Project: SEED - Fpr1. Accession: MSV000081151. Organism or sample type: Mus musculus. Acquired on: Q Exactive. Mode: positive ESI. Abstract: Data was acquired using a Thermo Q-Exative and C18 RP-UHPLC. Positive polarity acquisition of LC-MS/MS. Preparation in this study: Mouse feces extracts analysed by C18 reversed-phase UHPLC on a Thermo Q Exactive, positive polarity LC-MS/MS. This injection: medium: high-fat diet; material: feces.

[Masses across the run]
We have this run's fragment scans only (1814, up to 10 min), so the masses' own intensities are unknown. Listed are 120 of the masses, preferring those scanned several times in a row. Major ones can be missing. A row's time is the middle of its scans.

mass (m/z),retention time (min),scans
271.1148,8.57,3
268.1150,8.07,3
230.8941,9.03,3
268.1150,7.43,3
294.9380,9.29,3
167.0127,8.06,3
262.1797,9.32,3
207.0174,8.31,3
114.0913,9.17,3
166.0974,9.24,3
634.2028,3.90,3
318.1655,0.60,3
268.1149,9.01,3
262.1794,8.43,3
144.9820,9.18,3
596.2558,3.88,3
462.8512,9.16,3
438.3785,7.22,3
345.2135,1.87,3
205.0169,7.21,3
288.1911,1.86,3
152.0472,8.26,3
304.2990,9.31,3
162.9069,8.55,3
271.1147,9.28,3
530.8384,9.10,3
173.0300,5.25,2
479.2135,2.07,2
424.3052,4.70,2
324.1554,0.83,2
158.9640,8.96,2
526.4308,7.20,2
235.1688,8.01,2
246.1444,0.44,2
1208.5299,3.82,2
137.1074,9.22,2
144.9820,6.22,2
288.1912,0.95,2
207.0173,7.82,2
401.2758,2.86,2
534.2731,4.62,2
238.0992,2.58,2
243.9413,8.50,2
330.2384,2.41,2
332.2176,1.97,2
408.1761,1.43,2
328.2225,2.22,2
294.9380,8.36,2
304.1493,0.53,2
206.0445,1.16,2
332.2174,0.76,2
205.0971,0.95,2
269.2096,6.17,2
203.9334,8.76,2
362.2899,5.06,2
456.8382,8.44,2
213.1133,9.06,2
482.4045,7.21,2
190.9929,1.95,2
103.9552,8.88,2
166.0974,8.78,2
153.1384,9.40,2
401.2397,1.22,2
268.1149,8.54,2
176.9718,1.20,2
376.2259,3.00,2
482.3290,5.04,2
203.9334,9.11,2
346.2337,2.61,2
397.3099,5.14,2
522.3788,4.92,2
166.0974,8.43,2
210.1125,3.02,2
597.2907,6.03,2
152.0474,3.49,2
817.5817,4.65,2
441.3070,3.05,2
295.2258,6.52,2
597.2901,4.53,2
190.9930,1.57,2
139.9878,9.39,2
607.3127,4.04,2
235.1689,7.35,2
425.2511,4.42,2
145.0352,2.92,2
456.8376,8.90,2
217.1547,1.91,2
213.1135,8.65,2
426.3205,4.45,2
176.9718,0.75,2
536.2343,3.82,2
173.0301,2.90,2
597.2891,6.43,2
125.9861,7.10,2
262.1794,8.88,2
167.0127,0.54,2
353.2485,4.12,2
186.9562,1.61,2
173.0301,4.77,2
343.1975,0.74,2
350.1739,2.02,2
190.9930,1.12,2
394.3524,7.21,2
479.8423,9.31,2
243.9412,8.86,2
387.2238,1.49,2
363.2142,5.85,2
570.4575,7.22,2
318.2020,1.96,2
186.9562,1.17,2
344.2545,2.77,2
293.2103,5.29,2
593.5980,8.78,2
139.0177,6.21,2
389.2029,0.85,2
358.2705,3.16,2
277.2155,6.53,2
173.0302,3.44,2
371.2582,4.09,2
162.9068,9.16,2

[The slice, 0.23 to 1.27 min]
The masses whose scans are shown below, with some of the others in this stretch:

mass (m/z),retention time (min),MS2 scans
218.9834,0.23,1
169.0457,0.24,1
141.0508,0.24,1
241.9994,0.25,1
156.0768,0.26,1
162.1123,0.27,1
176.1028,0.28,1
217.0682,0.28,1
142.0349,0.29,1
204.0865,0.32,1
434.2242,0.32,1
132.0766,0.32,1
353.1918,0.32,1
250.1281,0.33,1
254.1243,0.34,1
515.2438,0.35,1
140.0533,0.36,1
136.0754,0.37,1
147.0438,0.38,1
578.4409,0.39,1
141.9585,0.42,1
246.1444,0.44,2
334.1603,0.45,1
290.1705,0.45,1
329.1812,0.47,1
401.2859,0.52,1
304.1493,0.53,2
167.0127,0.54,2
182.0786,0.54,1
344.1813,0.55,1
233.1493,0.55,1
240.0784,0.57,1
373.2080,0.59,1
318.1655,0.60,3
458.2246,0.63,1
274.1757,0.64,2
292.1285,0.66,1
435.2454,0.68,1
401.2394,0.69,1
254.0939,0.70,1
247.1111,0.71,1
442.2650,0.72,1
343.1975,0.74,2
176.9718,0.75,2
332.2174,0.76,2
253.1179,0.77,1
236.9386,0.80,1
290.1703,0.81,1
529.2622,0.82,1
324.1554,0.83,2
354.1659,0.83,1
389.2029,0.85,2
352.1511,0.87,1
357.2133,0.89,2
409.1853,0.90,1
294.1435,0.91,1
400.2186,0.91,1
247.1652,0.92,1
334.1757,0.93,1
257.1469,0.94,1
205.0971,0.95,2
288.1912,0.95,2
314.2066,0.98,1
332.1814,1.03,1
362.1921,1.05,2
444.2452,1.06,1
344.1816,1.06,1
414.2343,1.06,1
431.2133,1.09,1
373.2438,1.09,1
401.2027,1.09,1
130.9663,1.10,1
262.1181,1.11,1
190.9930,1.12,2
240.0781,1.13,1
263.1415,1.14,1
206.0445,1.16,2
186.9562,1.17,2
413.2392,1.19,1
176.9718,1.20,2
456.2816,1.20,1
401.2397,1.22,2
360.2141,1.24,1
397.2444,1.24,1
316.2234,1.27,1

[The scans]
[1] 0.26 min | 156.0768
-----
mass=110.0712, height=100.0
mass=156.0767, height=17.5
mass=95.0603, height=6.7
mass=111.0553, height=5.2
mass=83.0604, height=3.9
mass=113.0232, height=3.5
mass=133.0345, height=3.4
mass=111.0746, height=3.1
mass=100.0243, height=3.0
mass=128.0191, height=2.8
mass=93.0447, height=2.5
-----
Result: [M+H]+, C6H9N3O2, NC(Cc1cnc[nH]1)C(=O)O, histidine [level 2]. Belongs to Carboxylic acids and derivatives.
Peak assignments: 156.0767 C6H10N3O2+ precursor | 110.0712 C5H8N3+ histidine immonium | 95.0603 C5H7N2+ | 93.0447 C5H5N2+ | 83.0604 C4H7N2+ (piece *Cc1cnc[nH]1)

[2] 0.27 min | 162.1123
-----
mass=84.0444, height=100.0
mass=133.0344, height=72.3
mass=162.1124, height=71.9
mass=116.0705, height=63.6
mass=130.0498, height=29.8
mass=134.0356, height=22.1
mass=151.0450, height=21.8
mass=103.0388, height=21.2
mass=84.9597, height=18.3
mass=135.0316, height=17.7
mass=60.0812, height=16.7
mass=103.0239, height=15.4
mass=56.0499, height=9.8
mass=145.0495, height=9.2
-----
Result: Composition C7H16NO3+; not identified further. Confidence 0.98.
Peak assignments: 162.1124 C7H16NO3+ precursor | 116.0705 C5H10NO2+ | 103.0388 C4H7O3+ | 84.0444 C4H6NO+ | 60.0812 C3H10N+ | 56.0499 C3H6N+

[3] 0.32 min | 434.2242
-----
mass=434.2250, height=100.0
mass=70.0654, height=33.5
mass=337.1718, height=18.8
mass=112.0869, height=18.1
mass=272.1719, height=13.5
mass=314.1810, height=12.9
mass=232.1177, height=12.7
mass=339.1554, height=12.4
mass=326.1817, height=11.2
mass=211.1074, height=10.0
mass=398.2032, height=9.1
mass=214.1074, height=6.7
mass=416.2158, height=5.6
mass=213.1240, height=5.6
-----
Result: Likely formula C17H31N5O8 ([M+H]+, ion C17H32N5O8+). Confidence 0.97. Likely class: Carboxylic acids and derivatives.
Peak assignments: 434.2250 C17H32N5O8+ precursor | 416.2158 C17H30N5O7+ | 398.2032 C17H28N5O6+ | 339.1554 C16H23N2O6+ | 337.1718 C12H25N4O7+ | 272.1719 C11H22N5O3+ | 232.1177 C10H18NO5+ | 214.1074 C10H16NO4+ | 213.1240 C10H17N2O3+ | 211.1074 C10H15N2O3+ | 112.0869 C5H10N3+ | 70.0654 C4H8N+

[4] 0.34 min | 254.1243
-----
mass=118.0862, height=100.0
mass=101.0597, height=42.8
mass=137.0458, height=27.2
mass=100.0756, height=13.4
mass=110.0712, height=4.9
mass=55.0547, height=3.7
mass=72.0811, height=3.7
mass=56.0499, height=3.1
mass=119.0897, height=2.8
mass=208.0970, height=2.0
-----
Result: Ranked ion formulas (unconfirmed): C10H16N5O3+ 0.76; C9H20NO7+ 0.13. Top candidate: [M+H]+ of C10H15N5O3. If C10H16N5O3+: fragments: 137.0458 C5H5N4O+, 118.0862 C5H12NO2+, 110.0712 C5H8N3+, 101.0597 C5H9O2+, 100.0756 C5H10NO+.

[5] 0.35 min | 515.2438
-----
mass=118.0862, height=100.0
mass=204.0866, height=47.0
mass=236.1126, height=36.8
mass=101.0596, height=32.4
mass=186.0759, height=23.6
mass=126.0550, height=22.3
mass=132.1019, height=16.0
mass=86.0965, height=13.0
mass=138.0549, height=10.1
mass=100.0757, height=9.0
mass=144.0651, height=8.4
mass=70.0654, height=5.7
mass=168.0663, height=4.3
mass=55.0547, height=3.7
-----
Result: Tentative composition C20H39N2O13+. Confidence 0.52. Likely class: Organooxygen compounds.
Peak assignments: 236.1126 C9H18NO6+ | 204.0866 C8H14NO5+ | 186.0759 C8H12NO4+ | 168.0663 C8H10NO3+ | 144.0651 C6H10NO3+ | 138.0549 C7H8NO2+ | 132.1019 C6H14NO2+ | 126.0550 C6H8NO2+ | 118.0862 C5H12NO2+ | 101.0596 C5H9O2+ | 100.0757 C5H10NO+ | 86.0965 C5H12N+ | 70.0654 C4H8N+

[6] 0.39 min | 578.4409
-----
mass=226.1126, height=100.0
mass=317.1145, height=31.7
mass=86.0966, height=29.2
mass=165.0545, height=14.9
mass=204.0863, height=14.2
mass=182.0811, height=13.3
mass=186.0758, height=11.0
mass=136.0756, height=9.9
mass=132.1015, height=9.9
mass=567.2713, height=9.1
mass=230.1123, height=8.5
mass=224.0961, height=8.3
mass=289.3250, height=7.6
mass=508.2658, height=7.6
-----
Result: By mass alone: 136.0756 C8H10NO+, 86.0966 C5H12N+.

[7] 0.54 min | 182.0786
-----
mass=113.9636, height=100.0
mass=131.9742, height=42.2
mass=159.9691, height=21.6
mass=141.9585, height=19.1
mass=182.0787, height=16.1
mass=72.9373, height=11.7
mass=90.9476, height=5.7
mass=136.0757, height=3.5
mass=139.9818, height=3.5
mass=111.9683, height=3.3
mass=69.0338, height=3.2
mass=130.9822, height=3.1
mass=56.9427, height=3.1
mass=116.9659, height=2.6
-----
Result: Composition C7H13NNaO3+; not identified further. Another ion of the same compound would help confirm this. Some main peaks are unassigned, so the spectrum may be mixed.

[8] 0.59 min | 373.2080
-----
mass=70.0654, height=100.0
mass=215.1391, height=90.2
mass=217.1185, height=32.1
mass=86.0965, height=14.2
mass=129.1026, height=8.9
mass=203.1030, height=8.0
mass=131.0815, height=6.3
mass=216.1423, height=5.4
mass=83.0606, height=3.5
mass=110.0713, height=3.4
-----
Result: Likely formula C16H28N4O6 ([M+H]+, ion C16H29N4O6+). Confidence 0.99. Likely class: Polypeptides.
Peak assignments: 217.1185 C9H17N2O4+ | 215.1391 C10H19N2O3+ | 203.1030 C8H15N2O4+ | 131.0815 C5H11N2O2+ | 129.1026 C6H13N2O+ | 86.0965 C5H12N+ | 70.0654 C4H8N+
Chance of each structure for C16H28N4O6 [M+H]+: CC(NC(=O)C(N)CO)C(=O)N1CCCC1C(=O)NC(C(=O)O)C(C)C (in silico): 0.06 | CC(N)C(=O)NC(CO)C(=O)N1CCCC1C(=O)NC(C(=O)O)C(C)C (in silico): 0.06 | none of these: 0.88

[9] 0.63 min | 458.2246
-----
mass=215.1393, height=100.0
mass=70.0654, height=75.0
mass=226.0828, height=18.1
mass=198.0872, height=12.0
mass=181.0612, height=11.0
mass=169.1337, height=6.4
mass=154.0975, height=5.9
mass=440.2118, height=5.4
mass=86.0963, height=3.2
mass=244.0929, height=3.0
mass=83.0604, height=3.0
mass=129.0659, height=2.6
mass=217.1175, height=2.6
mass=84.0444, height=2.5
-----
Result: Likely formula C19H31N5O8 ([M+H]+, ion C19H32N5O8+). Confidence 0.95.
Peak assignments: 226.0828 C9H12N3O4+ | 215.1393 C10H19N2O3+ | 198.0872 C8H12N3O3+ | 181.0612 C8H9N2O3+ | 169.1337 C9H17N2O+ | 154.0975 C7H12N3O+ | 70.0654 C4H8N+
Chance of each structure for C19H31N5O8 [M+H]+: CC(C)C(NC(=O)C1CCCN1C(=O)C(CC(=O)O)NC(=O)C(N)CCC(N)=O)C(=O)O (in silico): 0.11 | none of these: 0.89

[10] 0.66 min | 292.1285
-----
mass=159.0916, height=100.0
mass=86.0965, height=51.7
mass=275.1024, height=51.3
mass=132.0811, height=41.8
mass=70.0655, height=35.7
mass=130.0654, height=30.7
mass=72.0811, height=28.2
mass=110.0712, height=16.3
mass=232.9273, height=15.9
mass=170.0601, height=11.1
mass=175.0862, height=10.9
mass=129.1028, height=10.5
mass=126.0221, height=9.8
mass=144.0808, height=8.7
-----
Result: Likely Trp-Ser, NC(Cc1c[nH]c2ccccc12)C(=O)NC(CO)C(=O)O or a close isomer (C14H17N3O4, [M+H]+). Confidence 0.73. Likely class: Carboxylic acids and derivatives.
Peak assignments: 275.1024 C14H15N2O4+ | 175.0862 C10H11N2O+ | 170.0601 C11H8NO+ | 159.0916 C10H11N2+ | 144.0808 C10H10N+ | 132.0811 C9H10N+ | 130.0654 C9H8N+ | 129.1028 C6H13N2O+ | 110.0712 C5H8N3+ | 86.0965 C5H12N+ | 72.0811 C4H10N+ | 70.0655 C4H8N+

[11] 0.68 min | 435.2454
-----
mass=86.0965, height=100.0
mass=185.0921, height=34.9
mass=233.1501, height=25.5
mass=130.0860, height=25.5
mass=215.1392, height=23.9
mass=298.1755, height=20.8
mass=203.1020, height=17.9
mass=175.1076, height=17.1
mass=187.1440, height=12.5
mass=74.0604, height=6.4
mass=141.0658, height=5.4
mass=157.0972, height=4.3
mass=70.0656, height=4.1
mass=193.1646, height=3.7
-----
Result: Likely formula C18H34N4O8 ([M+H]+, ion C18H35N4O8+). Confidence 0.99. Likely class: Polypeptides.
Peak assignments: 298.1755 C14H24N3O4+ | 233.1501 C10H21N2O4+ | 215.1392 C10H19N2O3+ | 203.1020 C8H15N2O4+ | 187.1440 C9H19N2O2+ | 185.0921 C8H13N2O3+ | 175.1076 C7H15N2O3+ | 157.0972 C7H13N2O2+ | 141.0658 C6H9N2O2+ | 130.0860 C6H12NO2+ | 86.0965 C5H12N+ | 74.0604 C3H8NO+ | 70.0656 C4H8N+
Chance of each structure for C18H34N4O8 [M+H]+: CC(C)CC(NC(=O)C(NC(=O)C(N)C(C)O)C(C)O)C(=O)NC(C(=O)O)C(C)O (in silico): 0.12 | none of these: 0.88

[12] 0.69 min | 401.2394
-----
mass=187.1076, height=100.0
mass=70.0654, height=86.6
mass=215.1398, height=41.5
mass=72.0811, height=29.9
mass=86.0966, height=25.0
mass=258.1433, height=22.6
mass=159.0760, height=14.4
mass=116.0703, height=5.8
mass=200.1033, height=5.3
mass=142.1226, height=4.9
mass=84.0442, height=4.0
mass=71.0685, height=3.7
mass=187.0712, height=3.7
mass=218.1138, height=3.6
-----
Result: Likely formula C18H32N4O6 ([M+H]+, ion C18H33N4O6+). Confidence 0.96. Likely class: Polypeptides.
Peak assignments: 215.1398 C10H19N2O3+ | 200.1033 C8H14N3O3+ | 187.1076 C8H15N2O3+ | 159.0760 C6H11N2O3+ | 142.1226 C8H16NO+ | 116.0703 C5H10NO2+ | 86.0966 C5H12N+ | 84.0442 C4H6NO+ | 72.0811 C4H10N+ | 70.0654 C4H8N+
Chance of each structure for C18H32N4O6 [M+H]+: CC(C)CC(N)C(=O)NC(C(=O)N1CCCC1C(=O)NC(C)C(=O)O)C(C)O (in silico): 0.07 | CCC(C)C(N)C(=O)NC(C(=O)N1CCCC1C(=O)NC(C)C(=O)O)C(C)O (in silico): 0.03 | none of these: 0.90

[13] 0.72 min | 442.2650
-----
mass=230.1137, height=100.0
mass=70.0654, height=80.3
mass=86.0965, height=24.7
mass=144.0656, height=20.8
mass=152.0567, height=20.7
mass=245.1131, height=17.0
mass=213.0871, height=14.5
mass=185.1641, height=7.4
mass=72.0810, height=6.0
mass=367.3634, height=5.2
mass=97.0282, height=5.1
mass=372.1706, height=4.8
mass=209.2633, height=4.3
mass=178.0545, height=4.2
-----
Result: Likely formula C20H35N5O6 ([M+H]+, ion C20H36N5O6+). Confidence 0.96.
Peak assignments: 245.1131 C10H17N2O5+ | 230.1137 C9H16N3O4+ | 213.0871 C9H13N2O4+ | 185.1641 C10H21N2O+ | 152.0567 C5H6N5O+ | 144.0656 C6H10NO3+ | 97.0282 C5H5O2+ | 86.0965 C5H12N+ | 72.0810 C4H10N+ | 70.0654 C4H8N+
Chance of each structure for C20H35N5O6 [M+H]+: CC(C)CC(N)C(=O)NC(C(=O)N1CCCC1C(=O)NC(CC(N)=O)C(=O)O)C(C)C (in silico): 0.07 | CCC(C)C(N)C(=O)NC(C(=O)N1CCCC1C(=O)NC(CC(N)=O)C(=O)O)C(C)C (in silico): 0.04 | none of these: 0.89

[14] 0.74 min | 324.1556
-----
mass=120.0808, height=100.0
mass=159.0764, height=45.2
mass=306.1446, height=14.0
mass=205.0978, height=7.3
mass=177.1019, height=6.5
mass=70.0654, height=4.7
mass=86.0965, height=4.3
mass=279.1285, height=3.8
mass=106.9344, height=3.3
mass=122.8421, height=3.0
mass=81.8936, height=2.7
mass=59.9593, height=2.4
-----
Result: Likely formula C15H21N3O5 ([M+H]+, ion C15H22N3O5+). Confidence 0.99. Likely class: Polypeptides.
Peak assignments: 306.1446 C15H20N3O4+ | 205.0978 C11H13N2O2+ | 177.1019 C10H13N2O+ | 159.0764 C6H11N2O3+ | 120.0808 C8H10N+ | 86.0965 C5H12N+ | 70.0654 C4H8N+
Chance of each structure for C15H21N3O5 [M+H]+: Phe-Gly-Thr, CC(O)C(NC(=O)CNC(=O)C(N)Cc1ccccc1)C(=O)O: 0.45 | none of these: 0.55

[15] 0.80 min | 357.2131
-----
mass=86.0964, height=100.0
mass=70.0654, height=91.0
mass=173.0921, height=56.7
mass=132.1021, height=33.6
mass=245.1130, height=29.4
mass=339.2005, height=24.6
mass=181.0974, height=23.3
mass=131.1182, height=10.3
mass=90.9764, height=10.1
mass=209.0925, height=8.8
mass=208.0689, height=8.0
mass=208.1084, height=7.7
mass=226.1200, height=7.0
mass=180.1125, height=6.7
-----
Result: Likely formula C16H28N4O5 ([M+H]+, ion C16H29N4O5+). Confidence 0.95.
Peak assignments: 245.1130 C10H17N2O5+ | 209.0925 C10H13N2O3+ | 208.1084 C10H14N3O2+ | 181.0974 C9H13N2O2+ | 180.1125 C9H14N3O+ | 173.0921 C7H13N2O3+ | 132.1021 C6H14NO2+ | 131.1182 C6H15N2O+ | 86.0964 C5H12N+ | 70.0654 C4H8N+

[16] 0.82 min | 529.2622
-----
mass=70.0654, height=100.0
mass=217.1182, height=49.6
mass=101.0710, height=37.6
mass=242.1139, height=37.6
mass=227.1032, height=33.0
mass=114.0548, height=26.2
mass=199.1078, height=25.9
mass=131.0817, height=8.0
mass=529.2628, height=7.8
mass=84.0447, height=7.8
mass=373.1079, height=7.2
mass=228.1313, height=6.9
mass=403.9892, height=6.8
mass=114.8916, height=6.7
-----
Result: Likely formula C22H36N6O9 ([M+H]+, ion C22H37N6O9+). Confidence 0.94. Likely class: Polypeptides.
Peak assignments: 529.2628 C22H37N6O9+ precursor | 242.1139 C10H16N3O4+ | 217.1182 C9H17N2O4+ | 199.1078 C9H15N2O3+ | 131.0817 C5H11N2O2+ | 114.0548 C5H8NO2+ | 101.0710 C4H9N2O+ | 84.0447 C4H6NO+ | 70.0654 C4H8N+

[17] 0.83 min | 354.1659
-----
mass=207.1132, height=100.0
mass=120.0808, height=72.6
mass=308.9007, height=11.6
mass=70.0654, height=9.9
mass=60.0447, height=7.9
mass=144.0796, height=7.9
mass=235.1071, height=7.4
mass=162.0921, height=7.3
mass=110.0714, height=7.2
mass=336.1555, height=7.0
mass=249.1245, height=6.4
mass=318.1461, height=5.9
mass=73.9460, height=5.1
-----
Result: Tentatively Ser-Phe-Thr, CC(O)C(NC(=O)C(Cc1ccccc1)NC(=O)C(N)CO)C(=O)O or a related isomer (C16H23N3O6, [M+H]+). Confidence 0.52. Likely class: Polypeptides.
Peak assignments: 336.1555 C16H22N3O5+ | 318.1461 C16H20N3O4+ | 235.1071 C12H15N2O3+ | 207.1132 C11H15N2O2+ | 162.0921 C10H12NO+ | 120.0808 C8H10N+ | 110.0714 C5H8N3+ | 70.0654 C4H8N+ | 60.0447 C2H6NO+

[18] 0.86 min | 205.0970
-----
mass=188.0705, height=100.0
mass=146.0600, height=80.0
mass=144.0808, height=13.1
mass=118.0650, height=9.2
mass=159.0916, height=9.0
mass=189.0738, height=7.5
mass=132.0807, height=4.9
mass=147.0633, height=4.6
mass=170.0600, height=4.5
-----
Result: Putatively Tryptophan (C11H12N2O2, [M+H]+): NC(Cc1c[nH]c2ccccc12)C(=O)O Ambiguous: O=C(O)CNCc1c[nH]c2ccccc12 fits too. Class: Organoheterocyclic compounds / Indoles and derivatives.
Peak assignments: 188.0705 C11H10NO2+ | 170.0600 C11H8NO+ | 159.0916 C10H11N2+ | 146.0600 C9H8NO+ | 144.0808 C10H10N+ | 132.0807 C9H10N+ | 118.0650 C8H8N+

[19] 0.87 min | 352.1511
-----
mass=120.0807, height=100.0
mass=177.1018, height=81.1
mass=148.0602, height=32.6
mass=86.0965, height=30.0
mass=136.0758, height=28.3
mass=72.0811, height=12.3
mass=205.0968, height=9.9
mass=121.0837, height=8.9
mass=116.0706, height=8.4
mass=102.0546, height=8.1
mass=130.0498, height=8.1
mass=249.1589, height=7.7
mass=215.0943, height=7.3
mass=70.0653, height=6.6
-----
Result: Likely formula C16H21N3O6 ([M+H]+, ion C16H22N3O6+). Confidence 0.98.
Peak assignments: 249.1589 C14H21N2O2+ | 205.0968 C11H13N2O2+ | 177.1018 C10H13N2O+ | 148.0602 C5H10NO4+ | 136.0758 C8H10NO+ | 130.0498 C5H8NO3+ | 120.0807 C8H10N+ | 116.0706 C5H10NO2+ | 102.0546 C4H8NO2+ | 86.0965 C5H12N+ | 72.0811 C4H10N+ | 70.0653 C4H8N+
Chance of each structure for C16H21N3O6 [M+H]+: Gly-Phe-Glu, NCC(=O)NC(Cc1ccccc1)C(=O)NC(CCC(=O)O)C(=O)O: 0.06 | Phe-Gly-Glu, NC(Cc1ccccc1)C(=O)NCC(=O)NC(CCC(=O)O)C(=O)O: 0.05 | none of these: 0.89

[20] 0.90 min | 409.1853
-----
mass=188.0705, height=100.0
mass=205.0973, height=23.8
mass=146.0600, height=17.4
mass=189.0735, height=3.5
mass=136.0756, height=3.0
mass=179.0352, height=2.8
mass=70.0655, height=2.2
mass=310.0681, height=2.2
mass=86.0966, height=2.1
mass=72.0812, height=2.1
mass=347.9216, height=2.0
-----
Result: Appears at about the same time as scan 18, and the two masses fit one molecule, C11H12N2O2, as [M+H]+ there and [2M+H]+ here. That would make the ion C22H25N4O4+.
Peak assignments: 205.0973 C11H13N2O2+ | 188.0705 C11H10NO2+ | 146.0600 C9H8NO+

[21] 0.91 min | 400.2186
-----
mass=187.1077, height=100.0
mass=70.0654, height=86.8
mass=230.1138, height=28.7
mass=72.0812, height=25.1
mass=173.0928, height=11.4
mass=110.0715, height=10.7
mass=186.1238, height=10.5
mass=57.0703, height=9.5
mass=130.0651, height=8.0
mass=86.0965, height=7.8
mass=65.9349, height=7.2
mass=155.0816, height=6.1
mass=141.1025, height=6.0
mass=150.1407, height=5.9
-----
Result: Likely formula C17H29N5O6 ([M+H]+, ion C17H30N5O6+). Confidence 0.95.
Peak assignments: 230.1138 C9H16N3O4+ | 187.1077 C8H15N2O3+ | 186.1238 C8H16N3O2+ | 173.0928 C7H13N2O3+ | 155.0816 C7H11N2O2+ | 141.1025 C7H13N2O+ | 130.0651 C9H8N+ | 110.0715 C5H8N3+ | 86.0965 C5H12N+ | 72.0812 C4H10N+ | 70.0654 C4H8N+ | 57.0703 C4H9+
Chance of each structure for C17H29N5O6 [M+H]+: CC(NC(=O)C1CCCN1C(=O)C(NC(=O)C(N)CC(N)=O)C(C)C)C(=O)O (in silico): 0.18 | none of these: 0.82

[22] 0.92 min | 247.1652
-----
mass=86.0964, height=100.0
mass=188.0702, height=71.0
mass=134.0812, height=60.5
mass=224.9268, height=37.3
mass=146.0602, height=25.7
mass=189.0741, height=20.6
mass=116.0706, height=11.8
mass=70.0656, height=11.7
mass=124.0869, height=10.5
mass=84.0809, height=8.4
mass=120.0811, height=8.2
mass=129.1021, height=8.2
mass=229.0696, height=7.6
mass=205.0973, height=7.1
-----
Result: Likely formula C11H22N2O4 ([M+H]+, ion C11H23N2O4+). Confidence 0.96. Likely class: Carboxylic acids and derivatives.
Peak assignments: 134.0812 C5H12NO3+ | 129.1021 C6H13N2O+ | 120.0811 C8H10N+ | 116.0706 C5H10NO2+ | 86.0964 C5H12N+ | 84.0809 C5H10N+ | 70.0656 C4H8N+

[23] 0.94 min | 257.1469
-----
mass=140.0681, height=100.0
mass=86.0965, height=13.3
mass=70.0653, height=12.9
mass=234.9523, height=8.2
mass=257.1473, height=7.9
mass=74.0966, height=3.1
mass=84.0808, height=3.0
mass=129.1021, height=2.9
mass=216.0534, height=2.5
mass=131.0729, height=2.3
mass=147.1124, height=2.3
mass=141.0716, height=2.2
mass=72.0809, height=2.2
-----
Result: Composition C10H22N2NaO4+; not identified further. Confidence 0.97.
Peak assignments: 257.1473 C10H22N2NaO4+ precursor | 140.0681 C5H11NNaO2+ | 86.0965 C5H12N+ | 70.0653 C4H8N+

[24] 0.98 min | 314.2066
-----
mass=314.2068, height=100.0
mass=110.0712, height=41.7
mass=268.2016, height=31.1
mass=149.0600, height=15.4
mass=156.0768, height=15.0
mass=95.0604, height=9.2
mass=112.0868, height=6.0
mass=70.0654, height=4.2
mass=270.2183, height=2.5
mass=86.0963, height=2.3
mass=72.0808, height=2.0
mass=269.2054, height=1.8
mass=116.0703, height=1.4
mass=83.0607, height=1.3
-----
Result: Level 3: related to the [M+H]+ ion of a known compound, CCCCCCCC(C)NC(Cc1cnc[nH]1)C(=O)O, with +O2 (+31.9898 Da). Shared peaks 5, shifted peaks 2. Formula C15H27N3O4, [M+H]+. Most simply two more oxygens, position undetermined. The scaffold is a hypothesis.
Peak assignments: 314.2068 C15H28N3O4+ precursor | 270.2183 C14H28N3O2+ | 268.2016 C14H26N3O2+ | 156.0768 C6H10N3O2+ | 112.0868 C5H10N3+ | 110.0712 C5H8N3+ | 95.0604 C5H7N2+ | 83.0607 C4H7N2+

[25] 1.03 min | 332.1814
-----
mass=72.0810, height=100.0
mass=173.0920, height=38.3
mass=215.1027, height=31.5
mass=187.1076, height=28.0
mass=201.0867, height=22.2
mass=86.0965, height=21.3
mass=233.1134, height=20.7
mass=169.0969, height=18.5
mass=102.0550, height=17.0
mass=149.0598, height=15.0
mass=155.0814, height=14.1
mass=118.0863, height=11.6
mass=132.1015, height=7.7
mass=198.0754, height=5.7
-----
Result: Likely formula C14H25N3O6 ([M+H]+, ion C14H26N3O6+). Confidence 1.00.
Peak assignments: 233.1134 C9H17N2O5+ | 215.1027 C9H15N2O4+ | 201.0867 C8H13N2O4+ | 198.0754 C9H12NO4+ | 187.1076 C8H15N2O3+ | 173.0920 C7H13N2O3+ | 169.0969 C8H13N2O2+ | 155.0814 C7H11N2O2+ | 149.0598 C9H9O2+ | 132.1015 C6H14NO2+ | 118.0863 C5H12NO2+ | 102.0550 C4H8NO2+ | 86.0965 C5H12N+ | 72.0810 C4H10N+

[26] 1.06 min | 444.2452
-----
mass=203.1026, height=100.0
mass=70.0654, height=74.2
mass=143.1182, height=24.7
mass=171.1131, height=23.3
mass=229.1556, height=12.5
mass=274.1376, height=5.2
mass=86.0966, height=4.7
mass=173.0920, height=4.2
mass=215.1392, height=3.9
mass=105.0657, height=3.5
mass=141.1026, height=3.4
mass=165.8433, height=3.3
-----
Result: Likely formula C19H33N5O7 ([M+H]+, ion C19H34N5O7+). Confidence 0.99. Likely class: Polypeptides.
Peak assignments: 229.1556 C11H21N2O3+ | 203.1026 C8H15N2O4+ | 173.0920 C7H13N2O3+ | 171.1131 C8H15N2O2+ | 143.1182 C7H15N2O+ | 86.0966 C5H12N+ | 70.0654 C4H8N+

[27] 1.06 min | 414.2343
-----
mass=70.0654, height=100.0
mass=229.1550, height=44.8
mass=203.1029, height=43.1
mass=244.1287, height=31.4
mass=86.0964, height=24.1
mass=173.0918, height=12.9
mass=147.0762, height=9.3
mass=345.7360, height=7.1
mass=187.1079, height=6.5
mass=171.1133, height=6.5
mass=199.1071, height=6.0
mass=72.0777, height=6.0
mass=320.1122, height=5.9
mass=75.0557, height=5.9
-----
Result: Tentative composition C18H32N5O6+. Confidence 0.56.
Peak assignments: 244.1287 C10H18N3O4+ | 229.1550 C11H21N2O3+ | 203.1029 C8H15N2O4+ | 199.1071 C9H15N2O3+ | 187.1079 C8H15N2O3+ | 173.0918 C7H13N2O3+ | 171.1133 C8H15N2O2+ | 147.0762 C5H11N2O3+ | 86.0964 C5H12N+ | 75.0557 C2H7N2O+ | 70.0654 C4H8N+

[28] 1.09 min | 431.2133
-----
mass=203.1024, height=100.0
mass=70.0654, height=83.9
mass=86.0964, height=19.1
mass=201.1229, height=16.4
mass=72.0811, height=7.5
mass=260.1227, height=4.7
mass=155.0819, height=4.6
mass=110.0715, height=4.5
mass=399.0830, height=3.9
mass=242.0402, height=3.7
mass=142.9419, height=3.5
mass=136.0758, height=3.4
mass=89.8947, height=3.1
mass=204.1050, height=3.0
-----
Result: Likely formula C18H30N4O8 ([M+H]+, ion C18H31N4O8+). Confidence 0.99. Likely class: Polypeptides.
Peak assignments: 203.1024 C8H15N2O4+ | 201.1229 C9H17N2O3+ | 155.0819 C7H11N2O2+ | 110.0715 C5H8N3+ | 86.0964 C5H12N+ | 72.0811 C4H10N+ | 70.0654 C4H8N+
Chance of each structure for C18H30N4O8 [M+H]+: CCC(C)C(NC(=O)C(N)CC(=O)O)C(=O)N1CCCC1C(=O)NC(CO)C(=O)O (in silico): 0.11 | CC(C)CC(NC(=O)C(N)CC(=O)O)C(=O)N1CCCC1C(=O)NC(CO)C(=O)O (in silico): 0.06 | none of these: 0.83

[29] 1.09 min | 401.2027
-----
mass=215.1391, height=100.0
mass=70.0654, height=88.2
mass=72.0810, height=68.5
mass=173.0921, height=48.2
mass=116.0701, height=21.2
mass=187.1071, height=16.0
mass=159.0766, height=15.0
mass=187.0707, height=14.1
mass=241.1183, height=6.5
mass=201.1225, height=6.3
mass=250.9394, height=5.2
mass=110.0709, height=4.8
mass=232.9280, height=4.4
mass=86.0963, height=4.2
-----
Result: Likely formula C17H28N4O7 ([M+H]+, ion C17H29N4O7+). Confidence 0.98.
Peak assignments: 241.1183 C11H17N2O4+ | 215.1391 C10H19N2O3+ | 201.1225 C9H17N2O3+ | 187.1071 C8H15N2O3+ | 187.0707 C7H11N2O4+ | 173.0921 C7H13N2O3+ | 159.0766 C6H11N2O3+ | 116.0701 C5H10NO2+ | 110.0709 C5H8N3+ | 86.0963 C5H12N+ | 72.0810 C4H10N+ | 70.0654 C4H8N+

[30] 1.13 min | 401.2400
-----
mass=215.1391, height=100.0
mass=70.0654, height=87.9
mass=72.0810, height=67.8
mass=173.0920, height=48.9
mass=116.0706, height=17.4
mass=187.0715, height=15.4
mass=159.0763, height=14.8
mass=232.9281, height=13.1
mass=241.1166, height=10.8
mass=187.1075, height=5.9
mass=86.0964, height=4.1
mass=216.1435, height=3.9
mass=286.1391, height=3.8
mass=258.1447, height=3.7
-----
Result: Likely formula C18H32N4O6 ([M+H]+, ion C18H33N4O6+). Confidence 0.95.
Peak assignments: 215.1391 C10H19N2O3+ | 187.1075 C8H15N2O3+ | 187.0715 C7H11N2O4+ | 173.0920 C7H13N2O3+ | 159.0763 C6H11N2O3+ | 116.0706 C5H10NO2+ | 86.0964 C5H12N+ | 72.0810 C4H10N+ | 70.0654 C4H8N+
Chance of each structure for C18H32N4O6 [M+H]+: CC(C)C(N)C(=O)NC(CO)C(=O)N1CCCC1C(=O)NC(C(=O)O)C(C)C (in silico): 0.07 | CC(C)C(NC(=O)C1CCCN1C(=O)C(NC(=O)C(N)CO)C(C)C)C(=O)O (in silico): 0.04 | none of these: 0.89

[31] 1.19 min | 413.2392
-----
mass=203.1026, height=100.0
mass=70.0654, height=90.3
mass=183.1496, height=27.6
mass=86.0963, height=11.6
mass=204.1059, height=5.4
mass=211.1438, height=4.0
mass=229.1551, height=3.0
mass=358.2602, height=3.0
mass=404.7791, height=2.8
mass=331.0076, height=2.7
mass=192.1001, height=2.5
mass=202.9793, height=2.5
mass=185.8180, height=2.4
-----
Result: Likely formula C19H32N4O6 ([M+H]+, ion C19H33N4O6+). Confidence 0.99. Likely class: Polypeptides.
Peak assignments: 211.1438 C11H19N2O2+ | 203.1026 C8H15N2O4+ | 183.1496 C10H19N2O+ | 86.0963 C5H12N+ | 70.0654 C4H8N+

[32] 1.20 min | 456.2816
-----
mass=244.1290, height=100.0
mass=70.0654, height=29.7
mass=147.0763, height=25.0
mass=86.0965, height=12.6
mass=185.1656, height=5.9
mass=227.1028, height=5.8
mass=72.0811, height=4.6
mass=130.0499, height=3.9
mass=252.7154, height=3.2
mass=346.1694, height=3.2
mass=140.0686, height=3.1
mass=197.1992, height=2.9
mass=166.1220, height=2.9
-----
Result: Likely formula C21H37N5O6 ([M+H]+, ion C21H38N5O6+). Confidence 0.99.
Peak assignments: 244.1290 C10H18N3O4+ | 227.1028 C10H15N2O4+ | 185.1656 C10H21N2O+ | 147.0763 C5H11N2O3+ | 86.0965 C5H12N+ | 72.0811 C4H10N+ | 70.0654 C4H8N+
Chance of each structure for C21H37N5O6 [M+H]+: CC(C)CC(N)C(=O)NC(C(=O)N1CCCC1C(=O)NC(CCC(N)=O)C(=O)O)C(C)C (in silico): 0.07 | CCC(C)C(N)C(=O)NC(C(=O)N1CCCC1C(=O)NC(CCC(N)=O)C(=O)O)C(C)C (in silico): 0.04 | none of these: 0.89

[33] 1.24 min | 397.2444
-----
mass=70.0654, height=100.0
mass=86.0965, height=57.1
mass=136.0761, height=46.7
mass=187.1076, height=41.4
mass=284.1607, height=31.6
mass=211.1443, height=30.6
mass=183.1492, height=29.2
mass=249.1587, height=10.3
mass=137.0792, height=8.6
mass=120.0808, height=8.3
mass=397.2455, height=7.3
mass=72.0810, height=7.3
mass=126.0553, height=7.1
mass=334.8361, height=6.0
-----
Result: Likely formula C19H32N4O5 ([M+H]+, ion C19H33N4O5+). Confidence 0.98. Likely class: Polypeptides.
Peak assignments: 397.2455 C19H33N4O5+ precursor | 284.1607 C13H22N3O4+ | 249.1587 C14H21N2O2+ | 211.1443 C11H19N2O2+ | 187.1076 C8H15N2O3+ | 183.1492 C10H19N2O+ | 136.0761 C8H10NO+ | 126.0553 C6H8NO2+ | 120.0808 C8H10N+ | 86.0965 C5H12N+ | 72.0810 C4H10N+ | 70.0654 C4H8N+
Chance of each structure for C19H32N4O5 [M+H]+: CC(C)CC(N)C(=O)N1CCCC1C(=O)N1CCCC1C(=O)NC(C)C(=O)O (in silico): 0.07 | CCC(C)C(N)C(=O)N1CCCC1C(=O)N1CCCC1C(=O)NC(C)C(=O)O (in silico): 0.07 | none of these: 0.86

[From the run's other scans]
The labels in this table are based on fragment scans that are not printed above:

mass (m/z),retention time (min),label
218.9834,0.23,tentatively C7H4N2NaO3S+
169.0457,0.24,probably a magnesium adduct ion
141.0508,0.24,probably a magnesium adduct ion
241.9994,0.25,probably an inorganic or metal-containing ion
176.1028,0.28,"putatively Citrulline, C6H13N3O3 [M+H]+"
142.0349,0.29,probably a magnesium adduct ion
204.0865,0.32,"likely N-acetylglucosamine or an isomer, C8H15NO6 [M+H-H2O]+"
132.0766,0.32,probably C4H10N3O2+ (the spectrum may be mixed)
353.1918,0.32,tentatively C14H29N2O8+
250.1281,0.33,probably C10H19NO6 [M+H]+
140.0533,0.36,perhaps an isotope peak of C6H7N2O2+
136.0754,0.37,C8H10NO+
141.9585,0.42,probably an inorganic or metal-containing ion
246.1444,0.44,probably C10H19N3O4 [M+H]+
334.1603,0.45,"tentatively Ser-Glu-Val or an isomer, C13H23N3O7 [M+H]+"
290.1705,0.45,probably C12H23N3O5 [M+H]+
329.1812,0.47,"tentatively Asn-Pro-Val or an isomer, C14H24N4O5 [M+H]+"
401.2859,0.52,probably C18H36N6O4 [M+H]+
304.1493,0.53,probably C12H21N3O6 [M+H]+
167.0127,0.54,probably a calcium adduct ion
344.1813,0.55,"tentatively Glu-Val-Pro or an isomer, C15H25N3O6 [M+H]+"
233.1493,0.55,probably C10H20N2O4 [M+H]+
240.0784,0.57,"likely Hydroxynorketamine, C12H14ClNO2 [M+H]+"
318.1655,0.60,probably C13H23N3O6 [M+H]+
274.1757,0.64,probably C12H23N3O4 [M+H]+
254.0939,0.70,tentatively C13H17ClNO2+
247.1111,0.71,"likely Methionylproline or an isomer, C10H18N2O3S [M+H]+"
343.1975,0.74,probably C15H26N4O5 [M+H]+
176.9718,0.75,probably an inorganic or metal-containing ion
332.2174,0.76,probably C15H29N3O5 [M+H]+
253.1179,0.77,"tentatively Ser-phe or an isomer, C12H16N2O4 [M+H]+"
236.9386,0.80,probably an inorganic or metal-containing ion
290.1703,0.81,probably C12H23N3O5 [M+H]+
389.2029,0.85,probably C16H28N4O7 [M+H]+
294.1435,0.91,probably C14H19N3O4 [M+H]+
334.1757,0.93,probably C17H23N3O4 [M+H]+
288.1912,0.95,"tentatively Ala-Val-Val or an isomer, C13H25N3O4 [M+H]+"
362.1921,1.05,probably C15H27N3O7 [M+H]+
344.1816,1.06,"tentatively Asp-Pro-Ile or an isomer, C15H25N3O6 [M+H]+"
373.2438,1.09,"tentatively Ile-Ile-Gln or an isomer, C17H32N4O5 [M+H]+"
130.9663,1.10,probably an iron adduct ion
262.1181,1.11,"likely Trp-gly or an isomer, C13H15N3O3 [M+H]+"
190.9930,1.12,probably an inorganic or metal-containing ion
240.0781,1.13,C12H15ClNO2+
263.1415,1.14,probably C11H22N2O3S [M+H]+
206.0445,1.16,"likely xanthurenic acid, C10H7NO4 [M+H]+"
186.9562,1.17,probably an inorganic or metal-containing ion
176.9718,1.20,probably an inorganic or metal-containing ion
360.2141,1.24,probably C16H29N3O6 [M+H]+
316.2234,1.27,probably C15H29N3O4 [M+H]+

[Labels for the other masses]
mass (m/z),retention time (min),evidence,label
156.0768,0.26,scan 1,"putatively histidine, C6H9N3O2 [M+H]+"
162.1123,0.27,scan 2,C7H16NO3+
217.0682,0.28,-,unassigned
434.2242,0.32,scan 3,probably C17H31N5O8 [M+H]+
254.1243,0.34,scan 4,unassigned
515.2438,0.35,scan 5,tentatively C20H39N2O13+
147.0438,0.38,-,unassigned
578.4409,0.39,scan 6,unassigned
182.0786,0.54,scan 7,probably C7H13NNaO3+ (the spectrum may be mixed)
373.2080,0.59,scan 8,probably C16H28N4O6 [M+H]+
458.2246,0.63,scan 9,probably C19H31N5O8 [M+H]+
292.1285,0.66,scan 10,"likely Trp-Ser or an isomer, C14H17N3O4 [M+H]+"
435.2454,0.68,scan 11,probably C18H34N4O8 [M+H]+
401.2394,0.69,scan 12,probably C18H32N4O6 [M+H]+
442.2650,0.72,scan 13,probably C20H35N5O6 [M+H]+
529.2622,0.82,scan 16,probably C22H36N6O9 [M+H]+
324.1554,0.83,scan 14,probably C15H21N3O5 [M+H]+
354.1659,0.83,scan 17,"tentatively Ser-Phe-Thr or an isomer, C16H23N3O6 [M+H]+"
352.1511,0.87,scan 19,probably C16H21N3O6 [M+H]+
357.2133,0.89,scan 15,probably C16H28N4O5 [M+H]+
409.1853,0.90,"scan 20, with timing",probably [2M+H]+ of the molecule that gives 205.0971 (putatively Tryptophan or an isomer)
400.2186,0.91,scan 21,probably C17H29N5O6 [M+H]+
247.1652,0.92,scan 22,probably C11H22N2O4 [M+H]+
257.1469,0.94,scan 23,C10H22N2NaO4+
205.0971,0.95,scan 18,"putatively Tryptophan or an isomer, C11H12N2O2 [M+H]+"
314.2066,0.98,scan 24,probably C15H27N3O4 [M+H]+
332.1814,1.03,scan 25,probably C14H25N3O6 [M+H]+
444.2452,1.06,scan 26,probably C19H33N5O7 [M+H]+
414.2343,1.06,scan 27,tentatively C18H32N5O6+
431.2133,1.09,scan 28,probably C18H30N4O8 [M+H]+
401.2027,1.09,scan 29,probably C17H28N4O7 [M+H]+
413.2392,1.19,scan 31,probably C19H32N4O6 [M+H]+
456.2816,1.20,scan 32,probably C21H37N5O6 [M+H]+
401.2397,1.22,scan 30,probably C18H32N4O6 [M+H]+
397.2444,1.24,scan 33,probably C19H32N4O5 [M+H]+

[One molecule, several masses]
- At 0.95 min, 2 masses probably come from one molecule, putatively Tryptophan or an isomer (C11H12N2O2): 205.0971 [M+H]+ and 409.1853 [2M+H]+.